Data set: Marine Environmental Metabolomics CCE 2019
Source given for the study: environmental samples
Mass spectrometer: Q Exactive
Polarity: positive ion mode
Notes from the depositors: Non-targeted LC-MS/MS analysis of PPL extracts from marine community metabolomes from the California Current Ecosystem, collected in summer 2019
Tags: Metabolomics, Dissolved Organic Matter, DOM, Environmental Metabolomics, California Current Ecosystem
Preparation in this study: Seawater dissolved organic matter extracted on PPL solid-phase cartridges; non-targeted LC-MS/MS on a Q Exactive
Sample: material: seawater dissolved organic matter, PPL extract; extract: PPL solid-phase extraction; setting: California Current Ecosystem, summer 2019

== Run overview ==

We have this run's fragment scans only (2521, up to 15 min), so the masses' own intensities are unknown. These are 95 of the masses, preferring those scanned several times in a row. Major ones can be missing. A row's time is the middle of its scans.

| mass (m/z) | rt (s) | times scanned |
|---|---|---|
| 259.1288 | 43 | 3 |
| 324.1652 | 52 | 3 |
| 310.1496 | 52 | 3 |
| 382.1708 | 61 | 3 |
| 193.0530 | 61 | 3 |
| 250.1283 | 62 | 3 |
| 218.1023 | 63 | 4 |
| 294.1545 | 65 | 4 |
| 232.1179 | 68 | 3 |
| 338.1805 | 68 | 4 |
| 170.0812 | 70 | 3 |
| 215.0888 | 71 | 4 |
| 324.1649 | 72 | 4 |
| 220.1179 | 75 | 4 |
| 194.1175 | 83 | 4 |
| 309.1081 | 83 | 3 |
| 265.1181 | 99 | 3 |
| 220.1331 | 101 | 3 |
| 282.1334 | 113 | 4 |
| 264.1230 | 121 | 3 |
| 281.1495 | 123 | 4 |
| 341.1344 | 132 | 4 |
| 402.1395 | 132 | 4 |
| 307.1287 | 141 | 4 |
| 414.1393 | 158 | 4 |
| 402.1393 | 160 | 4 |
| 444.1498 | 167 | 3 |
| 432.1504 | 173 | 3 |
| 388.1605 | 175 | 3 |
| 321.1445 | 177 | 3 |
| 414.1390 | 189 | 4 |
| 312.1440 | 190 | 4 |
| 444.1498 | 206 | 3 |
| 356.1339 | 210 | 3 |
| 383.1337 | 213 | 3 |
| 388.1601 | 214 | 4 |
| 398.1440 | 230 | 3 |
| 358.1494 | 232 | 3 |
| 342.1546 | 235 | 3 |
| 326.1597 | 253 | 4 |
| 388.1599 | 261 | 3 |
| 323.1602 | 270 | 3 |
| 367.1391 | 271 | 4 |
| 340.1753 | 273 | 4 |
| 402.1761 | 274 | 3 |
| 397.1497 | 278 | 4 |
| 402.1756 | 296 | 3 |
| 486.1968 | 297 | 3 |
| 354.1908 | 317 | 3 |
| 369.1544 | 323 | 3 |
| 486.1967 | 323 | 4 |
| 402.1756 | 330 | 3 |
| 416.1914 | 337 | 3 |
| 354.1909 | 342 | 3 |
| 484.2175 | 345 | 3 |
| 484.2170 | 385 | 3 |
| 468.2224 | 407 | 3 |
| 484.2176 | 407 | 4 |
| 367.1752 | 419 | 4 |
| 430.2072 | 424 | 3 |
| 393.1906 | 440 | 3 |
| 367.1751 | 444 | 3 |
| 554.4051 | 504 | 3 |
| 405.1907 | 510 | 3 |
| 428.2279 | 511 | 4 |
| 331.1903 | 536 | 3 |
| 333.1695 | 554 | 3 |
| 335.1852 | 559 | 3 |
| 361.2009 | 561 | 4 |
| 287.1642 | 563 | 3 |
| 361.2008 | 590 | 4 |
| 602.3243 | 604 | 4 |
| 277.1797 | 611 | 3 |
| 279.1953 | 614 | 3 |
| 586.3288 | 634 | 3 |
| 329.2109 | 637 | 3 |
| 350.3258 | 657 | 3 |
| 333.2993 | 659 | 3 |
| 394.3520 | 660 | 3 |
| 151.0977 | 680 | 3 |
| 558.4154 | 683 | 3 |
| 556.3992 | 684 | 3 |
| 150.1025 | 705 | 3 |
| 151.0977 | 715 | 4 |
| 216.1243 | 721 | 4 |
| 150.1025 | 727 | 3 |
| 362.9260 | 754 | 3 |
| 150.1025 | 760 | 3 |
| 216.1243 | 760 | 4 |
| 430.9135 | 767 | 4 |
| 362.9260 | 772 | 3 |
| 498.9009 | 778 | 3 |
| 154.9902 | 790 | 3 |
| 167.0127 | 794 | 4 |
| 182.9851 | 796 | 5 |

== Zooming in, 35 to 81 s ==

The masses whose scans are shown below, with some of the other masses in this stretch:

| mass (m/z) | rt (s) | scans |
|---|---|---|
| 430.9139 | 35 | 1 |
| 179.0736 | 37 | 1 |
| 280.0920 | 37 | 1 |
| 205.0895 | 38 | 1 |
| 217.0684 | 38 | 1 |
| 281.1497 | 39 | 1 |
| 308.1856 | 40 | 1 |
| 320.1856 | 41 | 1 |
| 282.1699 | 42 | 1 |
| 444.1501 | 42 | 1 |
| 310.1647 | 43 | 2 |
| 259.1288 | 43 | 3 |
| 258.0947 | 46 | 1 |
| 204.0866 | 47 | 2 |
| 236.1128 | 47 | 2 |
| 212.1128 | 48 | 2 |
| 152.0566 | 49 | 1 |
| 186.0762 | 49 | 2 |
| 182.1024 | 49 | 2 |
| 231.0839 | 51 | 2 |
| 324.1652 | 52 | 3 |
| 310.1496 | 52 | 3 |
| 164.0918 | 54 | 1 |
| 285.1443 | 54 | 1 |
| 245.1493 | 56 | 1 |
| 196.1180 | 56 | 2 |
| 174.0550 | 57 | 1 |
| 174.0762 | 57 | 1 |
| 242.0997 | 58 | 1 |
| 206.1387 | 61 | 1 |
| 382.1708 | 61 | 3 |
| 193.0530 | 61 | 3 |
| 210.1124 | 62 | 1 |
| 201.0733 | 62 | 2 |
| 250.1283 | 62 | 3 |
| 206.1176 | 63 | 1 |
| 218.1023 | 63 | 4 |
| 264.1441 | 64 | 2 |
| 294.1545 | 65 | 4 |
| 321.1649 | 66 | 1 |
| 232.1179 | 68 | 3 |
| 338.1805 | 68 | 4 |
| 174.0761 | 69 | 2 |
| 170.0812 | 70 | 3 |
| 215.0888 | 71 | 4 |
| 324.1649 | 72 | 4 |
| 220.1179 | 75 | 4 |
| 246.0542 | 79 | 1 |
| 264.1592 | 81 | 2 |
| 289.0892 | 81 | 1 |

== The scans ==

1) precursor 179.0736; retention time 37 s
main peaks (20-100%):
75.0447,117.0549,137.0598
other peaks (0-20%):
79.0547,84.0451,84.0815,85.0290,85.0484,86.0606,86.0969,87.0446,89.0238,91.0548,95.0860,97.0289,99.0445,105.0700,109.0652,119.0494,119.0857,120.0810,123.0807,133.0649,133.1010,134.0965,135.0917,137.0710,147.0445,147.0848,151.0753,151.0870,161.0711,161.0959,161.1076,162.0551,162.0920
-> Likely formula C7H15O3S ([M]+, ion C7H15O3S+).
Chance of each structure for C7H15O3S [M]+: 0.39 (4-carboxy-3-hydroxybutyl)-dimethylsulfanium, C[S+](C)CCC(O)CC(=O)O; 0.03 COC(=O)C(O)CC[S+](C)C (in silico); 0.58 something else
Fragment ions: 75.0447 C3H7O2+; 85.0290 C4H5O2+; 87.0446 C4H7O2+; 91.0548 C7H7+; 97.0289 C5H5O2+; 99.0445 C5H7O2+; 109.0652 C7H9O+; 117.0549 C5H9O3+

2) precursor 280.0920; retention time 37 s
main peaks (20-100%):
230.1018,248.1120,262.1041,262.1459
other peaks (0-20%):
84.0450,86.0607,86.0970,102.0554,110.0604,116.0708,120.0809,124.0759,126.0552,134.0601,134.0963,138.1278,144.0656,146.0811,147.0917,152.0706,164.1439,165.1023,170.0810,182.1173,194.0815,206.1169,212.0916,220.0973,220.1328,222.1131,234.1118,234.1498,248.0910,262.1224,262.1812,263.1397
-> The ion is C8H20NNaO6P+. This scan alone may not settle the call.

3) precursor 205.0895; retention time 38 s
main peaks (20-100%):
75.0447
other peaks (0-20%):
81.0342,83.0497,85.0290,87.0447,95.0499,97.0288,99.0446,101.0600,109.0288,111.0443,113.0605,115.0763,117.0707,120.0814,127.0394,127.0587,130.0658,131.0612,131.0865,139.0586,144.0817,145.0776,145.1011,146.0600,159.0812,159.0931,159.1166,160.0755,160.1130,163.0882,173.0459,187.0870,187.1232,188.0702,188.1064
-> Tentative formulas, best first: C9H17O3S+ 0.75. Assuming C9H17O3S+: assigned ions: 127.0394 C6H7O3+, 111.0443 C6H7O2+, 101.0600 C5H9O2+, 85.0290 C4H5O2+, 75.0447 C3H7O2+.

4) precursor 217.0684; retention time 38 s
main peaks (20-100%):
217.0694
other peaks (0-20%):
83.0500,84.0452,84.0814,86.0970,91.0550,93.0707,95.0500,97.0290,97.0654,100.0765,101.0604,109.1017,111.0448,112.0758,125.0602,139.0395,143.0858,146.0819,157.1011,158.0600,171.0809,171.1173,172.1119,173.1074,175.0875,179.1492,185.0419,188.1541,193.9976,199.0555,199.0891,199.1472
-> Precursor loses CH4O to 185.0419. By mass alone: 143.0858 C11H11+, 112.0758 C6H10NO+, 101.0604 C5H9O2+.

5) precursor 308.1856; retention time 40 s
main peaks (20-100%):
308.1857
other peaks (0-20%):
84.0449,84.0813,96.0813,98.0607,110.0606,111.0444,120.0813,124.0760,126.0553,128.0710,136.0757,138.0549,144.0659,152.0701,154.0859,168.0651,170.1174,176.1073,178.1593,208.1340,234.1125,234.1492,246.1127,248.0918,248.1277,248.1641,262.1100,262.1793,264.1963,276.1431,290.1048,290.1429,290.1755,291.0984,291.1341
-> Tentative composition C17H26NO4+. This scan alone may not settle the call.
Fragment ions: 84.0449 C4H6NO+; 84.0813 C5H10N+; 96.0813 C6H10N+; 98.0607 C5H8NO+; 110.0606 C6H8NO+; 111.0444 C6H7O2+; 120.0813 C8H10N+; 124.0760 C7H10NO+; 126.0553 C6H8NO2+; 128.0710 C6H10NO2+; 136.0757 C8H10NO+; 138.0549 C7H8NO2+; 144.0659 C6H10NO3+; 152.0701 C8H10NO2+; 154.0859 C8H12NO2+; 168.0651 C8H10NO3+; 170.1174 C9H16NO2+; 176.1073 C11H14NO+; 178.1593 C12H20N+; 208.1340 C12H18NO2+; 234.1125 C13H16NO3+; 234.1492 C14H20NO2+; 246.1127 C14H16NO3+; 248.1277 C14H18NO3+; 248.1641 C15H22NO2+; 264.1963 C16H26NO2+; 290.1755 C17H24NO3+; 308.1857 C17H26NO4+ precursor

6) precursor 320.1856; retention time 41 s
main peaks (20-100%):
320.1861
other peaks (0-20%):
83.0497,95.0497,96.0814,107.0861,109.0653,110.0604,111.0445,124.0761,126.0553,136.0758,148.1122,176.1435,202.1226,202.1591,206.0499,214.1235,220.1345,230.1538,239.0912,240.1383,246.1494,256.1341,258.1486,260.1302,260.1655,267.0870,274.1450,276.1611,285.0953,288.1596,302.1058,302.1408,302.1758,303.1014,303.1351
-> Tentative composition C18H26NO4+.
Fragment ions: 83.0497 C5H7O+; 95.0497 C6H7O+; 96.0814 C6H10N+; 107.0861 C8H11+; 109.0653 C7H9O+; 110.0604 C6H8NO+; 111.0445 C6H7O2+; 124.0761 C7H10NO+; 126.0553 C6H8NO2+; 136.0758 C8H10NO+; 148.1122 C10H14N+; 176.1435 C12H18N+; 202.1226 C13H16NO+; 202.1591 C14H20N+; 214.1235 C14H16NO+; 220.1345 C13H18NO2+; 230.1538 C15H20NO+; 240.1383 C16H18NO+; 246.1494 C15H20NO2+; 256.1341 C16H18NO2+; 258.1486 C16H20NO2+; 260.1655 C16H22NO2+; 274.1450 C16H20NO3+; 288.1596 C17H22NO3+; 302.1758 C18H24NO3+; 320.1861 C18H26NO4+ precursor

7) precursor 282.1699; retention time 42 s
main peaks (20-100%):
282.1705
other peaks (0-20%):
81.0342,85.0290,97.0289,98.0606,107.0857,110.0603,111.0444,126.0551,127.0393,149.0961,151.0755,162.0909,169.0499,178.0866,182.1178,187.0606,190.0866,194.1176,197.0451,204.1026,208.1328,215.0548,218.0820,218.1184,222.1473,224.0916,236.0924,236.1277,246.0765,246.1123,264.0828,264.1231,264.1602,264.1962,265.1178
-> Likely formula C15H23NO4 ([M+H]+, ion C15H24NO4+).
Fragment ions: 81.0342 C5H5O+; 85.0290 C4H5O2+; 97.0289 C5H5O2+; 98.0606 C5H8NO+; 107.0857 C8H11+; 110.0603 C6H8NO+; 111.0444 C6H7O2+; 126.0551 C6H8NO2+; 127.0393 C6H7O3+; 149.0961 C10H13O+; 151.0755 C9H11O2+; 162.0909 C10H12NO+; 169.0499 C8H9O4+; 178.0866 C10H12NO2+; 182.1178 C10H16NO2+; 194.1176 C11H16NO2+; 204.1026 C12H14NO2+; 208.1328 C12H18NO2+; 218.1184 C13H16NO2+; 224.0916 C11H14NO4+; 236.1277 C13H18NO3+; 264.1602 C15H22NO3+; 282.1705 C15H24NO4+ precursor

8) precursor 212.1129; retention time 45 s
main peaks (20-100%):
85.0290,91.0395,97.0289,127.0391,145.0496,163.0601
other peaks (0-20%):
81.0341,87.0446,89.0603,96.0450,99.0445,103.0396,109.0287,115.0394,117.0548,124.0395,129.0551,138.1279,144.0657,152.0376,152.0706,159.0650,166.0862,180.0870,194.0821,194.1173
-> [M+NH4]+ of C7H14O6; a weak lead is Methyl beta-galactoside, COC1OC(CO)C(O)C(O)C1O or something close to it. Likely class: Organooxygen compounds.
Fragment ions: 85.0290 C4H5O2+; 91.0395 C3H7O3+; 97.0289 C5H5O2+; 99.0445 C5H7O2+; 127.0391 C6H7O3+; 145.0496 C6H9O4+; 163.0601 C6H11O5+

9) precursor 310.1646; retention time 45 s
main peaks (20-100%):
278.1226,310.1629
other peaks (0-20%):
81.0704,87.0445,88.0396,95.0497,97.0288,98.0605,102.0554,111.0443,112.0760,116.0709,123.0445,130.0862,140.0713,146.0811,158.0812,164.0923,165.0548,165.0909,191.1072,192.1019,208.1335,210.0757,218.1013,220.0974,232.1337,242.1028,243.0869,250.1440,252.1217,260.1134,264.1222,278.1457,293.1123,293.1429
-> Precursor loses C2H6O to 264.1222, C2H4O2 to 250.1440, C5H8 to 242.1028. By mass alone: 164.0923 C6H14NO4+, 158.0812 C7H12NO3+, 146.0811 C6H12NO3+, 140.0713 C7H10NO2+, 130.0862 C6H12NO2+, 123.0445 C7H7O2+, 116.0709 C5H10NO2+, 112.0760 C6H10NO+, 111.0443 C6H7O2+, 102.0554 C4H8NO2+, 98.0605 C5H8NO+, 97.0288 C5H5O2+, 95.0497 C6H7O+, 88.0396 C3H6NO2+, 87.0445 C4H7O2+, 81.0704 C6H9+.

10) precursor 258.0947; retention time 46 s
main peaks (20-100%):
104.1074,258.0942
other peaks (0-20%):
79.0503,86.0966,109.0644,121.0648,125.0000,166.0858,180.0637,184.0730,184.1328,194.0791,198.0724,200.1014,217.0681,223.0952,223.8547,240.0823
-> Tentative composition C9H17NNaO6+. This scan alone may not settle the call.
Chance of each structure for C9H17NO6 [M+Na]+: 0.13 COC1C(O)C(CO)OC(O)C1NC(C)=O; 0.87 something else
Fragment ions: 86.0966 C5H12N+; 104.1074 C5H14NO+; 109.0644 C7H9O+; 121.0648 C8H9O+; 166.0858 C9H12NO2+; 180.0637 C7H11NNaO3+; 194.0791 C8H13NNaO3+; 217.0681 C7H14NaO6+; 258.0942 C9H17NNaO6+ precursor

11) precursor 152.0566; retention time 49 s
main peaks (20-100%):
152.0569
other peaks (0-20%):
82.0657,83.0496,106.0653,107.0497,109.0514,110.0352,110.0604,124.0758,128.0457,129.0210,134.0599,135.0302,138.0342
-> The ion is C5H6N5O+.

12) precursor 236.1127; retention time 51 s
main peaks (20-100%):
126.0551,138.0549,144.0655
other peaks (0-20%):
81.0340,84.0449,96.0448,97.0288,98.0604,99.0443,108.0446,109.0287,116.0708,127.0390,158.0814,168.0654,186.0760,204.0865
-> [M+H]+, C9H17NO6, COC1OC(CO)C(O)C(O)C1NC(C)=O, Methyl 2-acetamido-2-deoxy-beta-D-glucopyranoside [level 2]. Belongs to Organooxygen compounds.
Fragment ions: 84.0449 C4H6NO+; 96.0448 C5H6NO+; 126.0551 C6H8NO2+; 138.0549 C7H8NO2+; 144.0655 C6H10NO3+; 168.0654 C8H10NO3+; 186.0760 C8H12NO4+; 204.0865 C8H14NO5+ HexNAc oxonium

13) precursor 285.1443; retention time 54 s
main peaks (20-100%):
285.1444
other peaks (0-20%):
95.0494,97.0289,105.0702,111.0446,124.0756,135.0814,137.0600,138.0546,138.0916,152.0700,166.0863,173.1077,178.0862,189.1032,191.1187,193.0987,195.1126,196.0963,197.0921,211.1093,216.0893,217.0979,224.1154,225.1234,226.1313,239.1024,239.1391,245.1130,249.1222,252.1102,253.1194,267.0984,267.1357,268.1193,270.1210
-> [M+H]+ of C13H20N2O5, probably Palythene, CC=CNC1=C(OC)C(=NCC(=O)O)CC(O)(CO)C1. Likely class: Carboxylic acids and derivatives.
Chance of each structure for C13H20N2O5 [M+H]+: 0.75 Palythene, CC=CNC1=C(OC)C(=NCC(=O)O)CC(O)(CO)C1; 0.25 something else
Fragment ions: 95.0494 C6H7O+; 97.0289 C5H5O2+; 105.0702 C8H9+; 111.0446 C6H7O2+; 124.0756 C7H10NO+; 137.0600 C8H9O2+; 138.0546 C7H8NO2+; 138.0916 C8H12NO+; 152.0700 C8H10NO2+; 166.0863 C9H12NO2+; 178.0862 C10H12NO2+; 195.1126 C10H15N2O2+; 197.0921 C9H13N2O3+; 217.0979 C12H13N2O2+; 224.1154 C11H16N2O3+•; 225.1234 C11H17N2O3+ (*N=C1CC(O)(CO)CC(NC=CC)=C1OC); 226.1313 C11H18N2O3+•; 239.1024 C11H15N2O4+; 239.1391 C12H19N2O3+; 245.1130 C10H17N2O5+; 252.1102 C12H16N2O4+•; 253.1194 C12H17N2O4+; 270.1210 C12H18N2O5+•; 285.1444 C13H21N2O5+ precursor

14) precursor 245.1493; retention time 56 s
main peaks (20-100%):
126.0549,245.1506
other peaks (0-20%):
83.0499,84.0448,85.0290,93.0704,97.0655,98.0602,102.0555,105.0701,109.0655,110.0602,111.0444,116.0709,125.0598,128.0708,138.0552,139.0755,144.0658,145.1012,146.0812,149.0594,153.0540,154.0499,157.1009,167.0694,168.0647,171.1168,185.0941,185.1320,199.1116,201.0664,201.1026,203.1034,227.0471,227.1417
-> Likely formula C11H20N2O4 ([M+H]+, ion C11H21N2O4+).
Fragment ions: 83.0499 C5H7O+; 84.0448 C4H6NO+; 85.0290 C4H5O2+; 93.0704 C7H9+; 97.0655 C6H9O+; 98.0602 C5H8NO+; 102.0555 C4H8NO2+; 105.0701 C8H9+; 109.0655 C7H9O+; 110.0602 C6H8NO+; 111.0444 C6H7O2+; 116.0709 C5H10NO2+; 125.0598 C7H9O2+; 126.0549 C6H8NO2+; 128.0708 C6H10NO2+; 139.0755 C8H11O2+; 144.0658 C6H10NO3+; 146.0812 C6H12NO3+; 149.0594 C9H9O2+; 153.0540 C8H9O3+; 203.1034 C8H15N2O4+; 245.1506 C11H21N2O4+ precursor

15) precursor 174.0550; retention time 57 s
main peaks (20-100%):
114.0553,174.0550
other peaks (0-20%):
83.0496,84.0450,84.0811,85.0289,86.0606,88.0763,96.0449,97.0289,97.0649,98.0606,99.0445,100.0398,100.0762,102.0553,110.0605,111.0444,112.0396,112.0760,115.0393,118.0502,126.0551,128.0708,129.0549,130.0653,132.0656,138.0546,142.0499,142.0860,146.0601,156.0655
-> Likely formula C10H7NO2 ([M+H]+, ion C10H8NO2+).

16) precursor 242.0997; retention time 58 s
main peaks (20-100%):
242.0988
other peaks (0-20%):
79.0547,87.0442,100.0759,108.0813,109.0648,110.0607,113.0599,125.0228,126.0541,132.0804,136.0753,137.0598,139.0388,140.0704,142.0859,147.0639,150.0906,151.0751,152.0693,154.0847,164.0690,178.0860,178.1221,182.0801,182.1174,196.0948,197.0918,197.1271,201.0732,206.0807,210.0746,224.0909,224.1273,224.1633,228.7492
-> Precursor loses CH4O to 210.0746, CH2O2 to 196.0948, C2H4O2 to 182.0801. By mass alone: 132.0804 C9H10N+, 113.0599 C6H9O2+, 100.0759 C5H10NO+, 87.0442 C4H7O2+, 79.0547 C6H7+.

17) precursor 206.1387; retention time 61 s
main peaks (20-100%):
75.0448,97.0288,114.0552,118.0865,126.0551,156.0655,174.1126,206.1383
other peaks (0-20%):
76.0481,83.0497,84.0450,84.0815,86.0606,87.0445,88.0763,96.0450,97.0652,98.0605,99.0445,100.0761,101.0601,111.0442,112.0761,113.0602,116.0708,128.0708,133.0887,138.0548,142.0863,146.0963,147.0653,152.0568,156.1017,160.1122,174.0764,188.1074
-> The ion is C9H20NO4+.
Fragment ions: 75.0448 C3H7O2+; 83.0497 C5H7O+; 84.0450 C4H6NO+; 84.0815 C5H10N+; 86.0606 C4H8NO+; 87.0445 C4H7O2+; 88.0763 C4H10NO+; 96.0450 C5H6NO+; 97.0288 C5H5O2+; 97.0652 C6H9O+; 98.0605 C5H8NO+; 99.0445 C5H7O2+; 100.0761 C5H10NO+; 111.0442 C6H7O2+; 112.0761 C6H10NO+; 116.0708 C5H10NO2+; 118.0865 C5H12NO2+; 126.0551 C6H8NO2+; 128.0708 C6H10NO2+; 142.0863 C7H12NO2+; 156.1017 C8H14NO2+; 174.1126 C8H16NO3+; 206.1383 C9H20NO4+ precursor

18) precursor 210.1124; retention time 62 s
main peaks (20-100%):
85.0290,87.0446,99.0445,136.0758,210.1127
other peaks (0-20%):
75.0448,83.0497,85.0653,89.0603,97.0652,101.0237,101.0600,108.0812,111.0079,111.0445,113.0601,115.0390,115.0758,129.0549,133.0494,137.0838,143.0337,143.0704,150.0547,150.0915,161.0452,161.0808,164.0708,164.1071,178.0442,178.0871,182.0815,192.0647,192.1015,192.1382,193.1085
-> The ion is C11H16NO3+.
Fragment ions: 75.0448 C3H7O2+; 83.0497 C5H7O+; 85.0290 C4H5O2+; 85.0653 C5H9O+; 87.0446 C4H7O2+; 97.0652 C6H9O+; 99.0445 C5H7O2+; 101.0237 C4H5O3+; 101.0600 C5H9O2+; 111.0445 C6H7O2+; 113.0601 C6H9O2+; 115.0390 C5H7O3+; 115.0758 C6H11O2+; 129.0549 C6H9O3+; 136.0758 C8H10NO+; 143.0704 C7H11O3+; 164.0708 C9H10NO2+; 164.1071 C10H14NO+; 182.0815 C9H12NO3+; 192.1015 C11H14NO2+; 210.1127 C11H16NO3+ precursor

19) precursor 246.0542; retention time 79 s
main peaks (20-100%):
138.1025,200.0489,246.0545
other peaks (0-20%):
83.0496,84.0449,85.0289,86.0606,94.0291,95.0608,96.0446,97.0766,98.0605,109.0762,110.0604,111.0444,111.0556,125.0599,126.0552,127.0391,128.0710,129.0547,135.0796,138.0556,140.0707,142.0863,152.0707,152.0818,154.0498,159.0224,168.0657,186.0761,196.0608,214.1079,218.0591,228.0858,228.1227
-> Tentative composition C8H12N3O4S+.
Fragment ions: 83.0496 C5H7O+; 84.0449 C4H6NO+; 85.0289 C4H5O2+; 86.0606 C4H8NO+; 94.0291 C5H4NO+; 95.0608 C5H7N2+; 96.0446 C5H6NO+; 97.0766 C5H9N2+; 98.0605 C5H8NO+; 109.0762 C6H9N2+; 110.0604 C6H8NO+; 111.0444 C6H7O2+; 111.0556 C5H7N2O+; 125.0599 C7H9O2+; 126.0552 C6H8NO2+; 127.0391 C6H7O3+; 128.0710 C6H10NO2+; 129.0547 C6H9O3+; 138.0556 C7H8NO2+; 138.1025 C7H12N3+; 140.0707 C7H10NO2+; 142.0863 C7H12NO2+; 152.0707 C8H10NO2+; 152.0818 C7H10N3O+; 154.0498 C7H8NO3+; 159.0224 C5H7N2O2S+; 168.0657 C8H10NO3+; 186.0761 C8H12NO4+; 200.0489 C7H10N3O2S+; 218.0591 C7H12N3O3S+; 246.0545 C8H12N3O4S+ precursor

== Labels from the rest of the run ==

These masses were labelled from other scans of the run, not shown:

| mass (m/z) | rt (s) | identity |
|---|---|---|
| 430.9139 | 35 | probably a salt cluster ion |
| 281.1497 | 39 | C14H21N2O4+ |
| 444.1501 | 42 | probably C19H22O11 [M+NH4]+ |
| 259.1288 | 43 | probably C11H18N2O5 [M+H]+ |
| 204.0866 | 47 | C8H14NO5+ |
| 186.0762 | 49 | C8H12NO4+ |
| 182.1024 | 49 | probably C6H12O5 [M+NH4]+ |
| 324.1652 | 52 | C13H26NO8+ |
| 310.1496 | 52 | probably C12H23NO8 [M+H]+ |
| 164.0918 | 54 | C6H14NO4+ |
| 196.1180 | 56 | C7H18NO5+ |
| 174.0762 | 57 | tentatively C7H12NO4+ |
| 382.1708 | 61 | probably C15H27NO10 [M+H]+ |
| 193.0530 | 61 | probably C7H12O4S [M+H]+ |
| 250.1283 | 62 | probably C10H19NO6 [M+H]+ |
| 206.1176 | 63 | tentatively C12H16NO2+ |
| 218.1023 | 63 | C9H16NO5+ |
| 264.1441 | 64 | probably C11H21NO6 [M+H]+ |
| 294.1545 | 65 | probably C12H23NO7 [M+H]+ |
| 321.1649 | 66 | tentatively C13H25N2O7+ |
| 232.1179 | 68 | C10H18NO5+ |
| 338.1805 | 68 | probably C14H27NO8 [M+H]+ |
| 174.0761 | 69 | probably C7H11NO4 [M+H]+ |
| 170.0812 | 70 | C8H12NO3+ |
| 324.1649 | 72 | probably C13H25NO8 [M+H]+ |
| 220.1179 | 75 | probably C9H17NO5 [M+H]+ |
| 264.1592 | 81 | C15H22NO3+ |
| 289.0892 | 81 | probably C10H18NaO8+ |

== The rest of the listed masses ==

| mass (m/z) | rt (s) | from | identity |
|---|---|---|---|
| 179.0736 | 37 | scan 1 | probably C7H15O3S [M]+ |
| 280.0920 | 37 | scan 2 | probably C8H20NNaO6P+ |
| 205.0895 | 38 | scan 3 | unlabelled |
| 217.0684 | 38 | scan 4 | unlabelled |
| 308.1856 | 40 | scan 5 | tentatively C17H26NO4+ |
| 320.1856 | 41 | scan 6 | tentatively C18H26NO4+ |
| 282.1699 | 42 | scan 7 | probably C15H23NO4 [M+H]+ |
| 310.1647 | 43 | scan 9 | unlabelled |
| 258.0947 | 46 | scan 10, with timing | probably [M+Na]+ of the molecule that gives 236.1128 (C9H17NO6) |
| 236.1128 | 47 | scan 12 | putatively Methyl 2-acetamido-2-deoxy-beta-D-glucopyranoside, C9H17NO6 [M+H]+ |
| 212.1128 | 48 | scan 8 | tentatively Methyl beta-galactoside or an isomer, C7H14O6 [M+NH4]+ |
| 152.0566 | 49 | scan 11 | probably C5H6N5O+ |
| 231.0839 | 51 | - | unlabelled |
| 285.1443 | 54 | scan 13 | likely Palythene, C13H20N2O5 [M+H]+ |
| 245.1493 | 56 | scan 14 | probably C11H20N2O4 [M+H]+ |
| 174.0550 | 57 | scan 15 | probably C10H7NO2 [M+H]+ |
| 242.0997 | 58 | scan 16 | unlabelled |
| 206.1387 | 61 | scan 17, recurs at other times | C9H20NO4+ (perhaps background, or a peak's tail) |
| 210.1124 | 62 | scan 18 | C11H16NO3+ |
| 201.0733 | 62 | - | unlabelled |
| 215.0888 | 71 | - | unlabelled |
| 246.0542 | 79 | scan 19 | tentatively C8H12N3O4S+ |

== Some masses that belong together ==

- At 47 s, 2 masses probably come from one molecule, putatively Methyl 2-acetamido-2-deoxy-beta-D-glucopyranoside (C9H17NO6): 236.1128 [M+H]+ and 258.0947 [M+Na]+.